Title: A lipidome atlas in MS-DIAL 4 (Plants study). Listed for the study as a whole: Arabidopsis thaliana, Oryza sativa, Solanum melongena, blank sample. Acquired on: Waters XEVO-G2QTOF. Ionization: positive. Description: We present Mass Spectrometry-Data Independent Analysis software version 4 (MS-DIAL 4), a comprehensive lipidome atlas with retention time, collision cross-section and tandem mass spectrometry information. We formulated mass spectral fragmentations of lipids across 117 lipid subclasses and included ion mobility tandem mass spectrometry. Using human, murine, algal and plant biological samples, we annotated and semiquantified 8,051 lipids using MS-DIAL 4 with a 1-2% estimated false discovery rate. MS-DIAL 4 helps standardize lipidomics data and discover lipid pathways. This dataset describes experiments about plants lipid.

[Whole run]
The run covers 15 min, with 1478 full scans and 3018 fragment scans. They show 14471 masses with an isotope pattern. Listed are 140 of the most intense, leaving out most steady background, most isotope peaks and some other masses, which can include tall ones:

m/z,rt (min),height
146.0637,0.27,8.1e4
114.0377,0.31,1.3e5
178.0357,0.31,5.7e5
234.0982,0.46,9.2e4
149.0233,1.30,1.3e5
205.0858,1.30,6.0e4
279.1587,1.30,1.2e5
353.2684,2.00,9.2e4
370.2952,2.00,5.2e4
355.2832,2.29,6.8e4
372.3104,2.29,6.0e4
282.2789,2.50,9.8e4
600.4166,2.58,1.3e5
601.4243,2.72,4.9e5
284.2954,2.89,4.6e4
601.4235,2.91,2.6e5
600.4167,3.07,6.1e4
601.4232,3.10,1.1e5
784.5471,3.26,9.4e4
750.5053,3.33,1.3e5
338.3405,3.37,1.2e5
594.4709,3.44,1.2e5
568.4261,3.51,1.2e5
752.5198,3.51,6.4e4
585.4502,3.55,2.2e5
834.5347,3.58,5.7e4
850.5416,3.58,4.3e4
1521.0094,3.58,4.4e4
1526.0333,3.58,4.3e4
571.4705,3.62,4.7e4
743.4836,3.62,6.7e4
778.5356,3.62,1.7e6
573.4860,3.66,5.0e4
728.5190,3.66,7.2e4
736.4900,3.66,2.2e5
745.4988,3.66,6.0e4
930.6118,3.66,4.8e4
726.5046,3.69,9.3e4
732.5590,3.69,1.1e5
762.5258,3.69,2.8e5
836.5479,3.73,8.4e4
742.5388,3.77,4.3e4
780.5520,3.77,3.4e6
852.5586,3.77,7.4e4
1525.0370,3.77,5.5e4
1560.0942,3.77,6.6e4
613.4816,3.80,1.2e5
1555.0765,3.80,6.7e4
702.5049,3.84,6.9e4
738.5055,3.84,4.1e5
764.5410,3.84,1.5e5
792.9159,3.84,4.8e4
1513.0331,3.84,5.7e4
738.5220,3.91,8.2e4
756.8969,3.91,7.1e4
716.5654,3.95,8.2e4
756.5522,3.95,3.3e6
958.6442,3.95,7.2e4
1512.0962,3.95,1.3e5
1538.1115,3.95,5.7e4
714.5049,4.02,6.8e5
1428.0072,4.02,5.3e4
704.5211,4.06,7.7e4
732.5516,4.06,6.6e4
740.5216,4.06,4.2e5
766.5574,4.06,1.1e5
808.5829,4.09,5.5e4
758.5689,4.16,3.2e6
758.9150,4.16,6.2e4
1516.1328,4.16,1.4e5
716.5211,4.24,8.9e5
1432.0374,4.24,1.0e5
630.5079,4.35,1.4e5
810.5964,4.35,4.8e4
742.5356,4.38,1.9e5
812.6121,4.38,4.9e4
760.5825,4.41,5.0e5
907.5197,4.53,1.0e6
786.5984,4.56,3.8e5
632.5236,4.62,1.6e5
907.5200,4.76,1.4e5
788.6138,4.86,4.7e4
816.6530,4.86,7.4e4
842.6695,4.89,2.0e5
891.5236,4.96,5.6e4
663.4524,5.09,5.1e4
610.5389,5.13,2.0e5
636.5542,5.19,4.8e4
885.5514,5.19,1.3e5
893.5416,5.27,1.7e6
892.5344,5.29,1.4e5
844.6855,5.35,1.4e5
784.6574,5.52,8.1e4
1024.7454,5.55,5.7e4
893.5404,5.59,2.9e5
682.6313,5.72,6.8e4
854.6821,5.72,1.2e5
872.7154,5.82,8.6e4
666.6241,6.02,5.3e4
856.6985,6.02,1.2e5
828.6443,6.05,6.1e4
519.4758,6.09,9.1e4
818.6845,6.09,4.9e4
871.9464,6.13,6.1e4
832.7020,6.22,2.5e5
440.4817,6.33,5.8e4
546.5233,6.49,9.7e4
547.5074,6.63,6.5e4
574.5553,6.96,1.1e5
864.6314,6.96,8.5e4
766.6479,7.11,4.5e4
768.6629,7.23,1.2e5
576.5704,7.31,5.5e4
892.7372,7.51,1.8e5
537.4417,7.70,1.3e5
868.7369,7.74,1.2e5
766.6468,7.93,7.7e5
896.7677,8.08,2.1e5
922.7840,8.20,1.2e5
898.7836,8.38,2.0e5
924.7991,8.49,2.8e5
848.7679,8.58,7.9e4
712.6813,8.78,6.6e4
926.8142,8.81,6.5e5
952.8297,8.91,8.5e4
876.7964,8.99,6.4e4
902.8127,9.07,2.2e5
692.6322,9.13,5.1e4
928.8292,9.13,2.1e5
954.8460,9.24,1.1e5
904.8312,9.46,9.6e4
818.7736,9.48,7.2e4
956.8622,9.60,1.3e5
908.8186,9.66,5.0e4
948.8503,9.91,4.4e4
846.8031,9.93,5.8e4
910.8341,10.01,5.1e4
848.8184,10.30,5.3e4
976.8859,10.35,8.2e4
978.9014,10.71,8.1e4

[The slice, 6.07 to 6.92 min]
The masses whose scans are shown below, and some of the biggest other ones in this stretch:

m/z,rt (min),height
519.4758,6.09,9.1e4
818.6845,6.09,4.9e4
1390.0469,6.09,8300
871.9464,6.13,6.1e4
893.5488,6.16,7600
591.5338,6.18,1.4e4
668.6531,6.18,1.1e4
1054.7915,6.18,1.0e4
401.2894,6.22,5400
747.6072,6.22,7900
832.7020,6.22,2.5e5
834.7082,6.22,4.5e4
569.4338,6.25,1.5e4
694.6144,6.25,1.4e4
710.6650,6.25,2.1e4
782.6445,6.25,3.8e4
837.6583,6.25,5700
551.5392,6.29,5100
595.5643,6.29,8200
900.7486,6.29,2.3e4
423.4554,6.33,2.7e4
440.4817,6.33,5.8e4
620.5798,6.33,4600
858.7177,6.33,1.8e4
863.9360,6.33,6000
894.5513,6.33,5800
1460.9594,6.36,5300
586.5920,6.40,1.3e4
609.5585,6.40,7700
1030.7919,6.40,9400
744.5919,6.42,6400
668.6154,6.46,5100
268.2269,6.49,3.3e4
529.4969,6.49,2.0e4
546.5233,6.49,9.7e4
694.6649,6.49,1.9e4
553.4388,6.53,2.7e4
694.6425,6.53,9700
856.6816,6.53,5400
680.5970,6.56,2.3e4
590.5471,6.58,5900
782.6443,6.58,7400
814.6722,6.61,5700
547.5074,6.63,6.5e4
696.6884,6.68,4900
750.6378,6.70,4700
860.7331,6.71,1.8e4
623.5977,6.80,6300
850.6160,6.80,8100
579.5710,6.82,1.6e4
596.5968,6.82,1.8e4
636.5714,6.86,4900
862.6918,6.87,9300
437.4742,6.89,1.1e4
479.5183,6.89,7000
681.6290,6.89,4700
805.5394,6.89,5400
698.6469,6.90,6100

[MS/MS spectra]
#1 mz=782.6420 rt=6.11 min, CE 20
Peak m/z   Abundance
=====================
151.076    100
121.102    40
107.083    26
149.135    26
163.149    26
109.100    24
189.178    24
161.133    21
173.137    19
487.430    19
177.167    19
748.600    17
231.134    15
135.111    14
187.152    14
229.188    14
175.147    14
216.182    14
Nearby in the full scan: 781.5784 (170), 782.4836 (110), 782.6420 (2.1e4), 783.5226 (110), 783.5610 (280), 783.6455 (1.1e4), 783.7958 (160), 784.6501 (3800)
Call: Low-mass fragments fit 163.149 C12H19+, 161.133 C12H17+. No formula scored well. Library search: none.

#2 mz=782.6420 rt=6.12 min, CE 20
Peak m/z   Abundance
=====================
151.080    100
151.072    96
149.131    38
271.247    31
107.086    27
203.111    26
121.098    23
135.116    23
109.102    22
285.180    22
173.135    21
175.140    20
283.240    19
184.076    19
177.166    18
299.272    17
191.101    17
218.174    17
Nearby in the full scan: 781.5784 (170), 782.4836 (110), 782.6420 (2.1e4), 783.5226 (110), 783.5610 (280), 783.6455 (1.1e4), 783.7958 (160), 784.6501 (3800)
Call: Low-mass fragments fit 109.102 C8H13+, 107.086 C8H11+. No formula scored well. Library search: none.

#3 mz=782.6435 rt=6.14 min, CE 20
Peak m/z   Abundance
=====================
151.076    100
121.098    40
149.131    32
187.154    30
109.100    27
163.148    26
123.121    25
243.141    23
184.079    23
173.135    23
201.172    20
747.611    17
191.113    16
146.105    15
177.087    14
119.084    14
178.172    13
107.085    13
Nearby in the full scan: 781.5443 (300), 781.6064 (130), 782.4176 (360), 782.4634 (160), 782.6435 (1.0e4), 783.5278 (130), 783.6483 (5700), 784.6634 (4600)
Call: Neutral losses: H2O + NH3 to 747.611. Low-mass fragments fit 163.148 C12H19+. No formula scored well. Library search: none.

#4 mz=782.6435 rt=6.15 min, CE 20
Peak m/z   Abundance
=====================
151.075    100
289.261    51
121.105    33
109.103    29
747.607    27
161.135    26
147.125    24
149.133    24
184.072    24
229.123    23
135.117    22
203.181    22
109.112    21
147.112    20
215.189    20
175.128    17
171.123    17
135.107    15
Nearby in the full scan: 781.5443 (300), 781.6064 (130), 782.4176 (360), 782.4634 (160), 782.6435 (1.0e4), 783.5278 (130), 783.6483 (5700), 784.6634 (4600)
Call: Neutral losses: H2O + NH3 to 747.607. Low-mass fragments fit 149.133 C11H17+, 147.125 C5H15N4O+, 109.103 C8H13+. No formula scored well. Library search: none.

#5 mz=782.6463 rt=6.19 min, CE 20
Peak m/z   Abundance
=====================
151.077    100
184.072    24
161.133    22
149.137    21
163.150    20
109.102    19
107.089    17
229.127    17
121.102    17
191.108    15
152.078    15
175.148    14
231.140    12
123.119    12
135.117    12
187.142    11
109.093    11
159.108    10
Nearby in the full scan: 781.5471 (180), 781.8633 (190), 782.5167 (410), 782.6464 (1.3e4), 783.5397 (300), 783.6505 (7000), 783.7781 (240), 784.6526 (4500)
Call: Low-mass fragments fit 161.133 C12H17+, 109.102 C8H13+. No formula scored well. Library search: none.

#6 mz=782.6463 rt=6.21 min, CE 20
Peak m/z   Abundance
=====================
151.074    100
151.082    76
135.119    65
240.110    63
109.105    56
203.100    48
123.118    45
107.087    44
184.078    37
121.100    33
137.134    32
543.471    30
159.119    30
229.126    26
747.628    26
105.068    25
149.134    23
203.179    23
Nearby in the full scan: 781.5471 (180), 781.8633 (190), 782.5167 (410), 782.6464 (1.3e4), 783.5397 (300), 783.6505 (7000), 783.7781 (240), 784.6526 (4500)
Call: Low-mass fragments fit 149.134 C11H17+, 107.087 C8H11+. No formula scored well. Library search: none.

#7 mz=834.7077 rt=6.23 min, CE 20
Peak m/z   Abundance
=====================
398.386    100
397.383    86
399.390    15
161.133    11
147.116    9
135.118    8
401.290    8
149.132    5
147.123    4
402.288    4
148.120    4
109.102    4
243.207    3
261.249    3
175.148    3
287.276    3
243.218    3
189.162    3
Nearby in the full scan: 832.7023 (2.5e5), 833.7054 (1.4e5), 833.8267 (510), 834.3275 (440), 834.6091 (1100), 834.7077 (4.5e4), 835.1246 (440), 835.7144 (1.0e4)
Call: The ion is C51H94NO7+. The selected precursor is its M+2 isotope peak.

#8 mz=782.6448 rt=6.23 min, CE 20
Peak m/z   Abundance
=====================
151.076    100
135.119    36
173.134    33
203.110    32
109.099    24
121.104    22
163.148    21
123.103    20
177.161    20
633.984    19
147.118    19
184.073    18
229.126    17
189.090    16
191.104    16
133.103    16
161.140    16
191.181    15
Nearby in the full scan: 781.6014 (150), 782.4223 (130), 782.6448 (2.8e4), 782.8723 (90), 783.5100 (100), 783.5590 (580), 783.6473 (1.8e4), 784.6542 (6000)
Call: Low-mass fragments fit 163.148 C12H19+, 161.140 C6H17N4O+, 147.118 C11H15+. No formula scored well. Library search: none.

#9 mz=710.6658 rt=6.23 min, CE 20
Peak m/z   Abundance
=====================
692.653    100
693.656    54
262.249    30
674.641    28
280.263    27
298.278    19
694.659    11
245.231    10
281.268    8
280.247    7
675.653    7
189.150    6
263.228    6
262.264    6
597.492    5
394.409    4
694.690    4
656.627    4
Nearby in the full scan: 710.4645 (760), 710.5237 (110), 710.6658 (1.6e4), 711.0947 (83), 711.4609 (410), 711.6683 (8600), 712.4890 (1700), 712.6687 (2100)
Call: Tentative composition C44H88NO5+. A better scan would help confirm this.

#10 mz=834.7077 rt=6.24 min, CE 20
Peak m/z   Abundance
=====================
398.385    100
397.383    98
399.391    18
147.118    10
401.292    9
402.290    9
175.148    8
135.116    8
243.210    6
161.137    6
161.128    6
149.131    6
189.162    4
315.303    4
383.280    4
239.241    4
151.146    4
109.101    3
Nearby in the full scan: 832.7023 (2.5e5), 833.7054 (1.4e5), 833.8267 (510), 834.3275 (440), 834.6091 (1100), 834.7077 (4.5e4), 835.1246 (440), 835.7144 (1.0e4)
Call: The ion is C51H94NO7+. The selected precursor is its M+2 isotope peak.

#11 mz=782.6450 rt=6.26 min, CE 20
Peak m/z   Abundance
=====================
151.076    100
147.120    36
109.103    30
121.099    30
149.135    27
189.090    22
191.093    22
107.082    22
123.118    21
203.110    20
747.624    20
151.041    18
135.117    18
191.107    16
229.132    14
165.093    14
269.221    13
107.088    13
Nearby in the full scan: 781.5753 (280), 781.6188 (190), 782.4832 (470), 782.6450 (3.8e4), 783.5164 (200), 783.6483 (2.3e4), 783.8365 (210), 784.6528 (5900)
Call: No formula scored well. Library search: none.

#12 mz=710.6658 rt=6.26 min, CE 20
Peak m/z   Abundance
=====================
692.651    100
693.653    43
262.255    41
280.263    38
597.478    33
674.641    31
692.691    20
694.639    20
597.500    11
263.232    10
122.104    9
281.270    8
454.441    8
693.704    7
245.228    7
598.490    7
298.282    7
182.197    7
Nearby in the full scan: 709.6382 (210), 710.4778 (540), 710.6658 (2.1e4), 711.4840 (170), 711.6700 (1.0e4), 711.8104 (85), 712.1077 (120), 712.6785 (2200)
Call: Tentative composition C44H88NO5+. A better scan would help confirm this.

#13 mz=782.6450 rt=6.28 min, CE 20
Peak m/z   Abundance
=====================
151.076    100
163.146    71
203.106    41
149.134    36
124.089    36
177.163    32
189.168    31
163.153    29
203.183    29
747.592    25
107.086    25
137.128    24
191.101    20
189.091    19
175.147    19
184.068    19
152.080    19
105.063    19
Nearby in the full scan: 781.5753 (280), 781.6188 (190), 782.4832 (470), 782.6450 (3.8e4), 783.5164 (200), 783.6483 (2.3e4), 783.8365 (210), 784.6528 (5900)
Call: Low-mass fragments fit 107.086 C8H11+. No formula scored well. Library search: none.

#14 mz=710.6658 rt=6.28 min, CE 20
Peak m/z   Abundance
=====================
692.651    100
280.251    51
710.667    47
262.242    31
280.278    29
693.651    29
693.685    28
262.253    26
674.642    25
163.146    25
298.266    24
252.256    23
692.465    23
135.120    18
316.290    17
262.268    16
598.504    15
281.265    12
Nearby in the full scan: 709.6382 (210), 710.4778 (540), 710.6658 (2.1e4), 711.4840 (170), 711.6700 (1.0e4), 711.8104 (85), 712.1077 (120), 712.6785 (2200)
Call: Tentative composition C44H88NO5+. Some main peaks are unassigned, so the spectrum may be mixed.

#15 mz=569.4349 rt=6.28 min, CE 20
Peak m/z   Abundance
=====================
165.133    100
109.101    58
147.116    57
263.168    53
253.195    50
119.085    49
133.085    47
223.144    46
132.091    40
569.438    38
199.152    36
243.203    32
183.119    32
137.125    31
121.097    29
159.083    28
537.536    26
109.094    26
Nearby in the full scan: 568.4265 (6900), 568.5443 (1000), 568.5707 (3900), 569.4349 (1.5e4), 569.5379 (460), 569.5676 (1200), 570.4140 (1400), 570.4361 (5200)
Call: Tentative composition C40H57O2+. This spectrum alone may not be enough to confirm it. Some main peaks are unassigned, so the spectrum may be mixed.

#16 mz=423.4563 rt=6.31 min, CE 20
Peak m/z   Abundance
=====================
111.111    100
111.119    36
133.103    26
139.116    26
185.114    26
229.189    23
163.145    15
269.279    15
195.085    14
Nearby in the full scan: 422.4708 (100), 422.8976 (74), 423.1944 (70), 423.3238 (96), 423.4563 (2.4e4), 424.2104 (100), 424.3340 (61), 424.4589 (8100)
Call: The ion is C29H59O+. This ion alone may not settle the call. Some main peaks are unassigned, so the spectrum may be mixed.

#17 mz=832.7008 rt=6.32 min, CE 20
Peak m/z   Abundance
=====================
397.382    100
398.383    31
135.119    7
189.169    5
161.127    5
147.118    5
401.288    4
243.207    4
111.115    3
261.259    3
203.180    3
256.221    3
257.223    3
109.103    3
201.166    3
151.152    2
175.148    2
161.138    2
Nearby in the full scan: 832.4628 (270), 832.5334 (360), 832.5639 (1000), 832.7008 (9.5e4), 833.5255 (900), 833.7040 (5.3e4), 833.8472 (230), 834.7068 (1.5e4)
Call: Tentatively Sitoindoside I, CCCCCCCCCCCCCCCC(=O)OCC1OC(OC2CCC3(C)C(=CCC4C3CCC3(C)C(C(C)CCC(CC)C(C)C)CCC43)C2)C(O)C(O)C1O or a related isomer (C51H90O7, [M+NH4]+). Confidence 0.69. Likely class: Steroids and steroid derivatives. A better scan would help confirm this.
Possible structures for C51H90O7 [M+NH4]+ (probability):
  Sitoindoside I, CCCCCCCCCCCCCCCC(=O)OCC1OC(OC2CCC3(C)C(=CCC4C3CCC3(C)C(C(C)CCC(CC)C(C)C)CCC43)C2)C(O)C(O)C1O: 0.40
  CCCCCCCCCCCCCCCC(=O)OCC1OC(O)C(O)C(OC2CCC3(C)C(=CCC4C3CCC3(C)C(C(C)CCC(CC)C(C)C)CCC43)C2)C1O: 0.06
  other: 0.54
Peak assignments:
  147.118: C11H15+
  397.382: C29H49+

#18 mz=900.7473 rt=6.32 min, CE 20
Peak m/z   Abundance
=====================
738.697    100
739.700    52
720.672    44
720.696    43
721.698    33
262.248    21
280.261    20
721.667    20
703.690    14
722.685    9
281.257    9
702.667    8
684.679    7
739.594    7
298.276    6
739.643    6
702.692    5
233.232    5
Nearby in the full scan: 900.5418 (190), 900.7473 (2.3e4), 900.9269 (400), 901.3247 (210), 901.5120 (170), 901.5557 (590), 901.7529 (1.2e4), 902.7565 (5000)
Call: Likely the lipid HexCer 46:1;O4 (C52H101NO10, [M+H]+). A better scan would help confirm this. Confidence 0.85.
Peak assignments:
  298.276: C18H36NO2+
  702.667: C42H88NO6+ (C10H14O4 lost)
  702.692: C50H88N+
  720.672: C49H86NO2+
  722.685: C49H88NO2+
  738.697: C46H92NO5+ (C6H10O5 lost)
  739.643: C45H87O7+ (C7H15NO3 lost)
  739.700: C50H91O3+

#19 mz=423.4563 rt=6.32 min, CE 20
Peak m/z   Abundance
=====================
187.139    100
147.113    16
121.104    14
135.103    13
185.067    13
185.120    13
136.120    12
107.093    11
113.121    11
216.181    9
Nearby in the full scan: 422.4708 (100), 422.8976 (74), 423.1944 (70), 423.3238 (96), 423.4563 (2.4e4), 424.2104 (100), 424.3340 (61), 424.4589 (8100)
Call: Tentative composition C29H59O+. This ion alone may not settle the call. Some main peaks are unassigned, so the spectrum may be mixed.

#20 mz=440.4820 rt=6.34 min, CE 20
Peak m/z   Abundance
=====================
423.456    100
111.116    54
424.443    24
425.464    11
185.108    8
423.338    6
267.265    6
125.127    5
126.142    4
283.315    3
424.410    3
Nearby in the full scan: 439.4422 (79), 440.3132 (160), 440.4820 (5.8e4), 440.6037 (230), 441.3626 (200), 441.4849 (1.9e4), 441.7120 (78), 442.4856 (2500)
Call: The ion is C29H62NO+. A better scan would help confirm this. Confidence 0.94.
Peak assignments:
  423.456: C29H59O+ (NH3 lost)

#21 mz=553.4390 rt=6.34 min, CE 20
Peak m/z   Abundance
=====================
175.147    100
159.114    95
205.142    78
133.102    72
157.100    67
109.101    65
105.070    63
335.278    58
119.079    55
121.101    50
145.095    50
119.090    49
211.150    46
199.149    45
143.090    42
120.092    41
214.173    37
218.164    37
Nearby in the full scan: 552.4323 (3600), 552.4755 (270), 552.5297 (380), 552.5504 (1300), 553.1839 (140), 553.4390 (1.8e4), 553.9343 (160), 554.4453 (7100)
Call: Tentative composition C40H57O+. Some main peaks are unassigned, so the spectrum may be mixed.

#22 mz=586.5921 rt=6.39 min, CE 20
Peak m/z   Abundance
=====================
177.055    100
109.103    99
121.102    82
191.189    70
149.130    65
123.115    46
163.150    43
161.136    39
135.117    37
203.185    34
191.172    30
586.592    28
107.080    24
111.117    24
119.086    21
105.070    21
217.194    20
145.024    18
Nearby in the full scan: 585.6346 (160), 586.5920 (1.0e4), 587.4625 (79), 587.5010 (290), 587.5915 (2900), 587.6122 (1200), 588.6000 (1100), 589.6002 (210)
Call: Low-mass fragments fit 119.086 C9H11+, 111.117 C8H15+, 105.070 C8H9+. No formula scored well. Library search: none.

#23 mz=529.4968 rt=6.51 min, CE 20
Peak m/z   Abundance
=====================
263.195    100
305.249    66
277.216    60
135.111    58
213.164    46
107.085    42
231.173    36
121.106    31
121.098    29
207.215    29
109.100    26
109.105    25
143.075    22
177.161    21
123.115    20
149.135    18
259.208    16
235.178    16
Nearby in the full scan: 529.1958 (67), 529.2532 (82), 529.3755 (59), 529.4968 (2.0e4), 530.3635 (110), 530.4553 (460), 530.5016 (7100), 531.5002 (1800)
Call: No formula scored well. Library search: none.

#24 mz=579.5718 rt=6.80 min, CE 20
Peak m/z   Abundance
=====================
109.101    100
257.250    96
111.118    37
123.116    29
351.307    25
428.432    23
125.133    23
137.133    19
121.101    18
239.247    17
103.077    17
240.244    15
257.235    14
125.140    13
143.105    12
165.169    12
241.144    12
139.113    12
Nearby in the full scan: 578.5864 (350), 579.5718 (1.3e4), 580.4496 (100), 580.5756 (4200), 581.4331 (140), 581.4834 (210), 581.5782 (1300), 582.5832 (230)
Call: Tentative composition C38H75O3+. This ion alone may not settle the call. Confidence 0.64.
Peak assignments:
  109.101: C8H13+
  111.118: C8H15+
  125.133: C9H17+
  137.133: C10H17+
  139.113: C9H15O+
  257.250: C16H33O2+

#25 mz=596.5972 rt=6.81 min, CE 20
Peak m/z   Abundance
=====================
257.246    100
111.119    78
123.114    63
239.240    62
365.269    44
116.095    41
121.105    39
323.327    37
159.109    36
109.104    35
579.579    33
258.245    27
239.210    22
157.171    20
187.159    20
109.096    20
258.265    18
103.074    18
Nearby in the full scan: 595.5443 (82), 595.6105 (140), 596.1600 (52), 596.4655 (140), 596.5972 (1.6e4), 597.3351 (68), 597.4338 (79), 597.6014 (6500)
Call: Tentative composition C38H78NO3+. A better scan would help confirm this. Some main peaks are unassigned, so the spectrum may be mixed.

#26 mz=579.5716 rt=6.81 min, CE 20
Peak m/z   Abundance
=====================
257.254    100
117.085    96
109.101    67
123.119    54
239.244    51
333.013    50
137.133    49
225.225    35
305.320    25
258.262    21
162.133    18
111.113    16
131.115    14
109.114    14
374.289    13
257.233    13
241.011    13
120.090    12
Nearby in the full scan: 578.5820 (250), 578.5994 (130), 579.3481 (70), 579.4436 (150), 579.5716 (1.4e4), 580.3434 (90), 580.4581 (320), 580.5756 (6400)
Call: Low-mass fragments fit 137.133 C10H17+. No formula scored well. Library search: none.

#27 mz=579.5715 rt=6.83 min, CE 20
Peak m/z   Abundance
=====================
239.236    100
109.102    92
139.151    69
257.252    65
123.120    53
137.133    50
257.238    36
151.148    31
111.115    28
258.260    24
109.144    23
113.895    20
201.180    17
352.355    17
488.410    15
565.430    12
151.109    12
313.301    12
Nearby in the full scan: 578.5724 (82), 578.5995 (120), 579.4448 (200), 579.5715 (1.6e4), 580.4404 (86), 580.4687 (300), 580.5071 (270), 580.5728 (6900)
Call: Low-mass fragments fit 151.148 C11H19+, 137.133 C10H17+, 109.102 C8H13+. No formula scored well. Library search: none.

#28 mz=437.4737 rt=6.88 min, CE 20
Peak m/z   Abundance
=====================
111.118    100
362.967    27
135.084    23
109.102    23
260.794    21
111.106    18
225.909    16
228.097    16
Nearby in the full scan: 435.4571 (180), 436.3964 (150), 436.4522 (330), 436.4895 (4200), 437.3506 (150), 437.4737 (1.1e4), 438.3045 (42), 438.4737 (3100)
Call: Low-mass fragments fit 111.118 C8H15+, 109.102 C8H13+. Formula candidates: C30H61O+, score 0.33. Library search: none.

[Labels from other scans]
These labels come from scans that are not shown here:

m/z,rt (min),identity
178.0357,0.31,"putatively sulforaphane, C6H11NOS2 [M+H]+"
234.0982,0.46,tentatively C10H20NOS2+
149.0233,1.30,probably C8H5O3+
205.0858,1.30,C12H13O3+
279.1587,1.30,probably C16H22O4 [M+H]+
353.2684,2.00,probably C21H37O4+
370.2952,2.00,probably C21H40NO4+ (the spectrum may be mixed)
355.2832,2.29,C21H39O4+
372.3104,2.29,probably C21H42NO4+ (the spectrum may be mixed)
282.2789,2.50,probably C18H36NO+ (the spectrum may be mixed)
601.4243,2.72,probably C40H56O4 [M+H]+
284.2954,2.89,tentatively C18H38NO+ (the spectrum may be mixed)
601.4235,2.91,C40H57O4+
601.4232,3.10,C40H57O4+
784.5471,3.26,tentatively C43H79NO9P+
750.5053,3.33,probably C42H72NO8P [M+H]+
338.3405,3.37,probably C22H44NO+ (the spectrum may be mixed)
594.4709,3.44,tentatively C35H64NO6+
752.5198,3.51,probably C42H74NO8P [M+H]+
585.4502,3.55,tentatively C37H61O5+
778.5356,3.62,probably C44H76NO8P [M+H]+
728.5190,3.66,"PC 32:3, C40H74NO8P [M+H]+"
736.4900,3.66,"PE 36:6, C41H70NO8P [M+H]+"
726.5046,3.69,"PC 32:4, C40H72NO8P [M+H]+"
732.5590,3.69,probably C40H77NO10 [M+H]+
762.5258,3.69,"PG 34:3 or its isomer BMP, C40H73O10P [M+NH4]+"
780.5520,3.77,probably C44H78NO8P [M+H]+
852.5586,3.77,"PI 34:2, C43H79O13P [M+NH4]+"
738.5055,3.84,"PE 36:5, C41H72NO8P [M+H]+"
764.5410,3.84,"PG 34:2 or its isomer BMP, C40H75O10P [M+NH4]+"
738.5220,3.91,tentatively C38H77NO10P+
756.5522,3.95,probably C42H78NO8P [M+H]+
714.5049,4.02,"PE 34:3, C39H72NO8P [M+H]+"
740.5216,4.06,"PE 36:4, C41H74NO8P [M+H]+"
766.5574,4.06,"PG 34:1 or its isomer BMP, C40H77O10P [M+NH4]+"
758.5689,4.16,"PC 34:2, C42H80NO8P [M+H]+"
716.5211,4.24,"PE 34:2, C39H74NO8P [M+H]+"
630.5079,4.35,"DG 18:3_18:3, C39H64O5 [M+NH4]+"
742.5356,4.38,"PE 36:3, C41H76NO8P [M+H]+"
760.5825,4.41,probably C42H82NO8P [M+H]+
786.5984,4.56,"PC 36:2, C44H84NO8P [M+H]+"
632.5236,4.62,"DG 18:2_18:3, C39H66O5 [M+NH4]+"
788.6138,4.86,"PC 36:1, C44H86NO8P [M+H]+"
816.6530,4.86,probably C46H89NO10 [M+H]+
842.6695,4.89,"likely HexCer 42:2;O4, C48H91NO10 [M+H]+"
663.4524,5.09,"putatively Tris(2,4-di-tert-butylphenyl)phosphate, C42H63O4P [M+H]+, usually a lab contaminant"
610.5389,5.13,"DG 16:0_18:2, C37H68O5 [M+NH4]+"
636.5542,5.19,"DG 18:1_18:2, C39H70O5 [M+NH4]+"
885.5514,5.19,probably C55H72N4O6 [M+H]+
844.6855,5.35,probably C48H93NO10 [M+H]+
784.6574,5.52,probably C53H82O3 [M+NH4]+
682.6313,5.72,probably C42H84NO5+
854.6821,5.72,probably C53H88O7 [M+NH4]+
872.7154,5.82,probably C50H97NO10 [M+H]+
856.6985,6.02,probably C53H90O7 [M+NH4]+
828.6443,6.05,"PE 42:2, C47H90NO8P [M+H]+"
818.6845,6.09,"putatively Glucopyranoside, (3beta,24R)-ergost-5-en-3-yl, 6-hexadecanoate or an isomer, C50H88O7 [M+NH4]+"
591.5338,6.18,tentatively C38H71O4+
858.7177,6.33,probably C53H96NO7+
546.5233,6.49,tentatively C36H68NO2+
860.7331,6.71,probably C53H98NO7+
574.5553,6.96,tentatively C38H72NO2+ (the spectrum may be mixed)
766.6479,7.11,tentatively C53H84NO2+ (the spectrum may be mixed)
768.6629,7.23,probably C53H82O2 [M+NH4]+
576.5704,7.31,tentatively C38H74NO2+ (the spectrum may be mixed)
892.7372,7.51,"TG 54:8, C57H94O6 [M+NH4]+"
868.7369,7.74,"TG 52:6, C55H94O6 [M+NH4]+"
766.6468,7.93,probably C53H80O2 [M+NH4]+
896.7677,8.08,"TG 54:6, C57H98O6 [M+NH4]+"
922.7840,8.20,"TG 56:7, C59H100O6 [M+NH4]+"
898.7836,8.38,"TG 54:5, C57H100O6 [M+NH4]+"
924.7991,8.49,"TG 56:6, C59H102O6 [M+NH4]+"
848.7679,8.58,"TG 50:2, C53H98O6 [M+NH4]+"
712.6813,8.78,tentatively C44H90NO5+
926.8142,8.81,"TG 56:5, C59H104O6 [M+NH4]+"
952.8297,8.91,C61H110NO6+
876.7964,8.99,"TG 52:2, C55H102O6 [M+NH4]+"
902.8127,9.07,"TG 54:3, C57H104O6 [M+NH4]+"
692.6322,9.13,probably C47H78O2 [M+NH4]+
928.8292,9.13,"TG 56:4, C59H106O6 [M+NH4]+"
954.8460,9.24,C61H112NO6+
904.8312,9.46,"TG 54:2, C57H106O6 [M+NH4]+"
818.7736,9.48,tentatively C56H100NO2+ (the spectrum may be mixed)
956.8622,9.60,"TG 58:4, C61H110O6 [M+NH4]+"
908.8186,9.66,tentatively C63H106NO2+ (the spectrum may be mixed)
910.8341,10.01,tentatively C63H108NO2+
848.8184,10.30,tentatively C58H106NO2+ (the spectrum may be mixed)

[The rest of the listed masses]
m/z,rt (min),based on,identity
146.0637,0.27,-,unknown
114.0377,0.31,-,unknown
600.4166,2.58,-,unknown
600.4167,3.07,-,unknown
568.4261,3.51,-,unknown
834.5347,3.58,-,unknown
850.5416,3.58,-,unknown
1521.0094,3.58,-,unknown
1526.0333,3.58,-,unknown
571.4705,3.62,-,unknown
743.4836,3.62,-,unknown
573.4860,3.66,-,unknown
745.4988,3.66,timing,probably [M+H]+ of the molecule that gives 762.5258 (PG 34:3 or its isomer BMP)
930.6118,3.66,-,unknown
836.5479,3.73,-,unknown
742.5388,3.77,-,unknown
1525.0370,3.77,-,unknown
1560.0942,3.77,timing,probably [2M+H]+ of the molecule that gives 780.5520 (C44H78NO8P)
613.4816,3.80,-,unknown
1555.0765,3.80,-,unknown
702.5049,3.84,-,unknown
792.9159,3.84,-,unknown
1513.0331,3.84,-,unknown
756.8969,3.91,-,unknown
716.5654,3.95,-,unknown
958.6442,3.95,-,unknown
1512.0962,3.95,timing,probably [2M+H]+ of the molecule that gives 756.5522 (C42H78NO8P)
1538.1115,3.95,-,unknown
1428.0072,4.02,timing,probably [2M+H]+ of the molecule that gives 714.5049 (PE 34:3)
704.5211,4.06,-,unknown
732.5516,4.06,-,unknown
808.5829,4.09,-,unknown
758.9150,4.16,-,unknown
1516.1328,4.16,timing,probably [2M+H]+ of the molecule that gives 758.5689 (PC 34:2)
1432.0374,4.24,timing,probably [2M+H]+ of the molecule that gives 716.5211 (PE 34:2)
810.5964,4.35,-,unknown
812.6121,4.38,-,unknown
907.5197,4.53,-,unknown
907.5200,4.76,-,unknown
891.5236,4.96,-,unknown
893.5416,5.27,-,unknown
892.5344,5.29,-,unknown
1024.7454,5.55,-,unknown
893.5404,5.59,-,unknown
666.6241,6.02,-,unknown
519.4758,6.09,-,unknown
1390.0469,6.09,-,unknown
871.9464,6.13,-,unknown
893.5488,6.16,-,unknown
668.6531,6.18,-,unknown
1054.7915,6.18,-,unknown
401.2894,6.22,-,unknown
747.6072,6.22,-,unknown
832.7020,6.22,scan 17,"tentatively Sitoindoside I or an isomer, C51H90O7 [M+NH4]+"
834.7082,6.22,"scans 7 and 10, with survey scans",probably an isotope peak of 832.7020
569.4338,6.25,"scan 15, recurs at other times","tentatively C40H57O2+ (the spectrum may be mixed) (perhaps background, or a peak's tail)"
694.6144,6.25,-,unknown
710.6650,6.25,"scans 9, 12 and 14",tentatively C44H88NO5+
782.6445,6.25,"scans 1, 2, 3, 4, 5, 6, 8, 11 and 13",unknown
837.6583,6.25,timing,probably [M+Na]+ of the molecule that gives 832.7020 (tentatively Sitoindoside I or an isomer)
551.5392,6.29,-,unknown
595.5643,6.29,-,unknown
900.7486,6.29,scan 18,"likely HexCer 46:1;O4, C52H101NO10 [M+H]+"
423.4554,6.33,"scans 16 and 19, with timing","C29H59O+, probably an in-source fragment of the molecule that gives 440.4817 (C29H62NO+)"
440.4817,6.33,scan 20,probably C29H62NO+
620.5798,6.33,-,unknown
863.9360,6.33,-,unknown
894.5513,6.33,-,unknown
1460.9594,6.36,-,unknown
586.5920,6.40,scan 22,unknown
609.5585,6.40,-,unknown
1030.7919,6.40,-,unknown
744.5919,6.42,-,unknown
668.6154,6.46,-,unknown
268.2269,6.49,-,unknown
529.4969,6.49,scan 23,unknown
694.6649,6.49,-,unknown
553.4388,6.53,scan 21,tentatively C40H57O+ (the spectrum may be mixed)
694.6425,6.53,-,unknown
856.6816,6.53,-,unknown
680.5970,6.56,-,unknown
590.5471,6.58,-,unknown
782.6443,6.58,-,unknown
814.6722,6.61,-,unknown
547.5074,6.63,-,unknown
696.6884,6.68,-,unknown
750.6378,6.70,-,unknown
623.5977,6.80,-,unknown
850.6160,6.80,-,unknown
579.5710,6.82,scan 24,tentatively C38H75O3+
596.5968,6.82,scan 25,tentatively C38H78NO3+ (the spectrum may be mixed)
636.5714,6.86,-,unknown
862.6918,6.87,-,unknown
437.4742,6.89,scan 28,unknown
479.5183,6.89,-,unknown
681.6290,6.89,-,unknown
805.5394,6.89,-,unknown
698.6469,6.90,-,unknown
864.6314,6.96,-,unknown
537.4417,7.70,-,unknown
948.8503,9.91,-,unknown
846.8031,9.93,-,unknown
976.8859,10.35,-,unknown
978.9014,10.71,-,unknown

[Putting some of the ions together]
- At 3.69 min, 2 masses probably come from one molecule, PG 34:3 or its isomer BMP (C40H73O10P): 762.5258 [M+NH4]+ and 745.4988 [M+H]+.
- At 3.77 min, 2 masses probably come from one molecule, C44H78NO8P: 780.5520 [M+H]+ and 1560.0942 [2M+H]+.
- At 3.95 min, 2 masses probably come from one molecule, C42H78NO8P: 756.5522 [M+H]+ and 1512.0962 [2M+H]+.
- At 4.02 min, 2 masses probably come from one molecule, PE 34:3 (C39H72NO8P): 714.5049 [M+H]+ and 1428.0072 [2M+H]+.
- At 4.16 min, 2 masses probably come from one molecule, PC 34:2 (C42H80NO8P): 758.5689 [M+H]+ and 1516.1328 [2M+H]+.
- At 4.24 min, 2 masses probably come from one molecule, PE 34:2 (C39H74NO8P): 716.5211 [M+H]+ and 1432.0374 [2M+H]+.
- At 6.22 min, 2 masses probably come from one molecule, tentatively Sitoindoside I or an isomer (C51H90O7): 832.7020 [M+NH4]+ and 837.6583 [M+Na]+.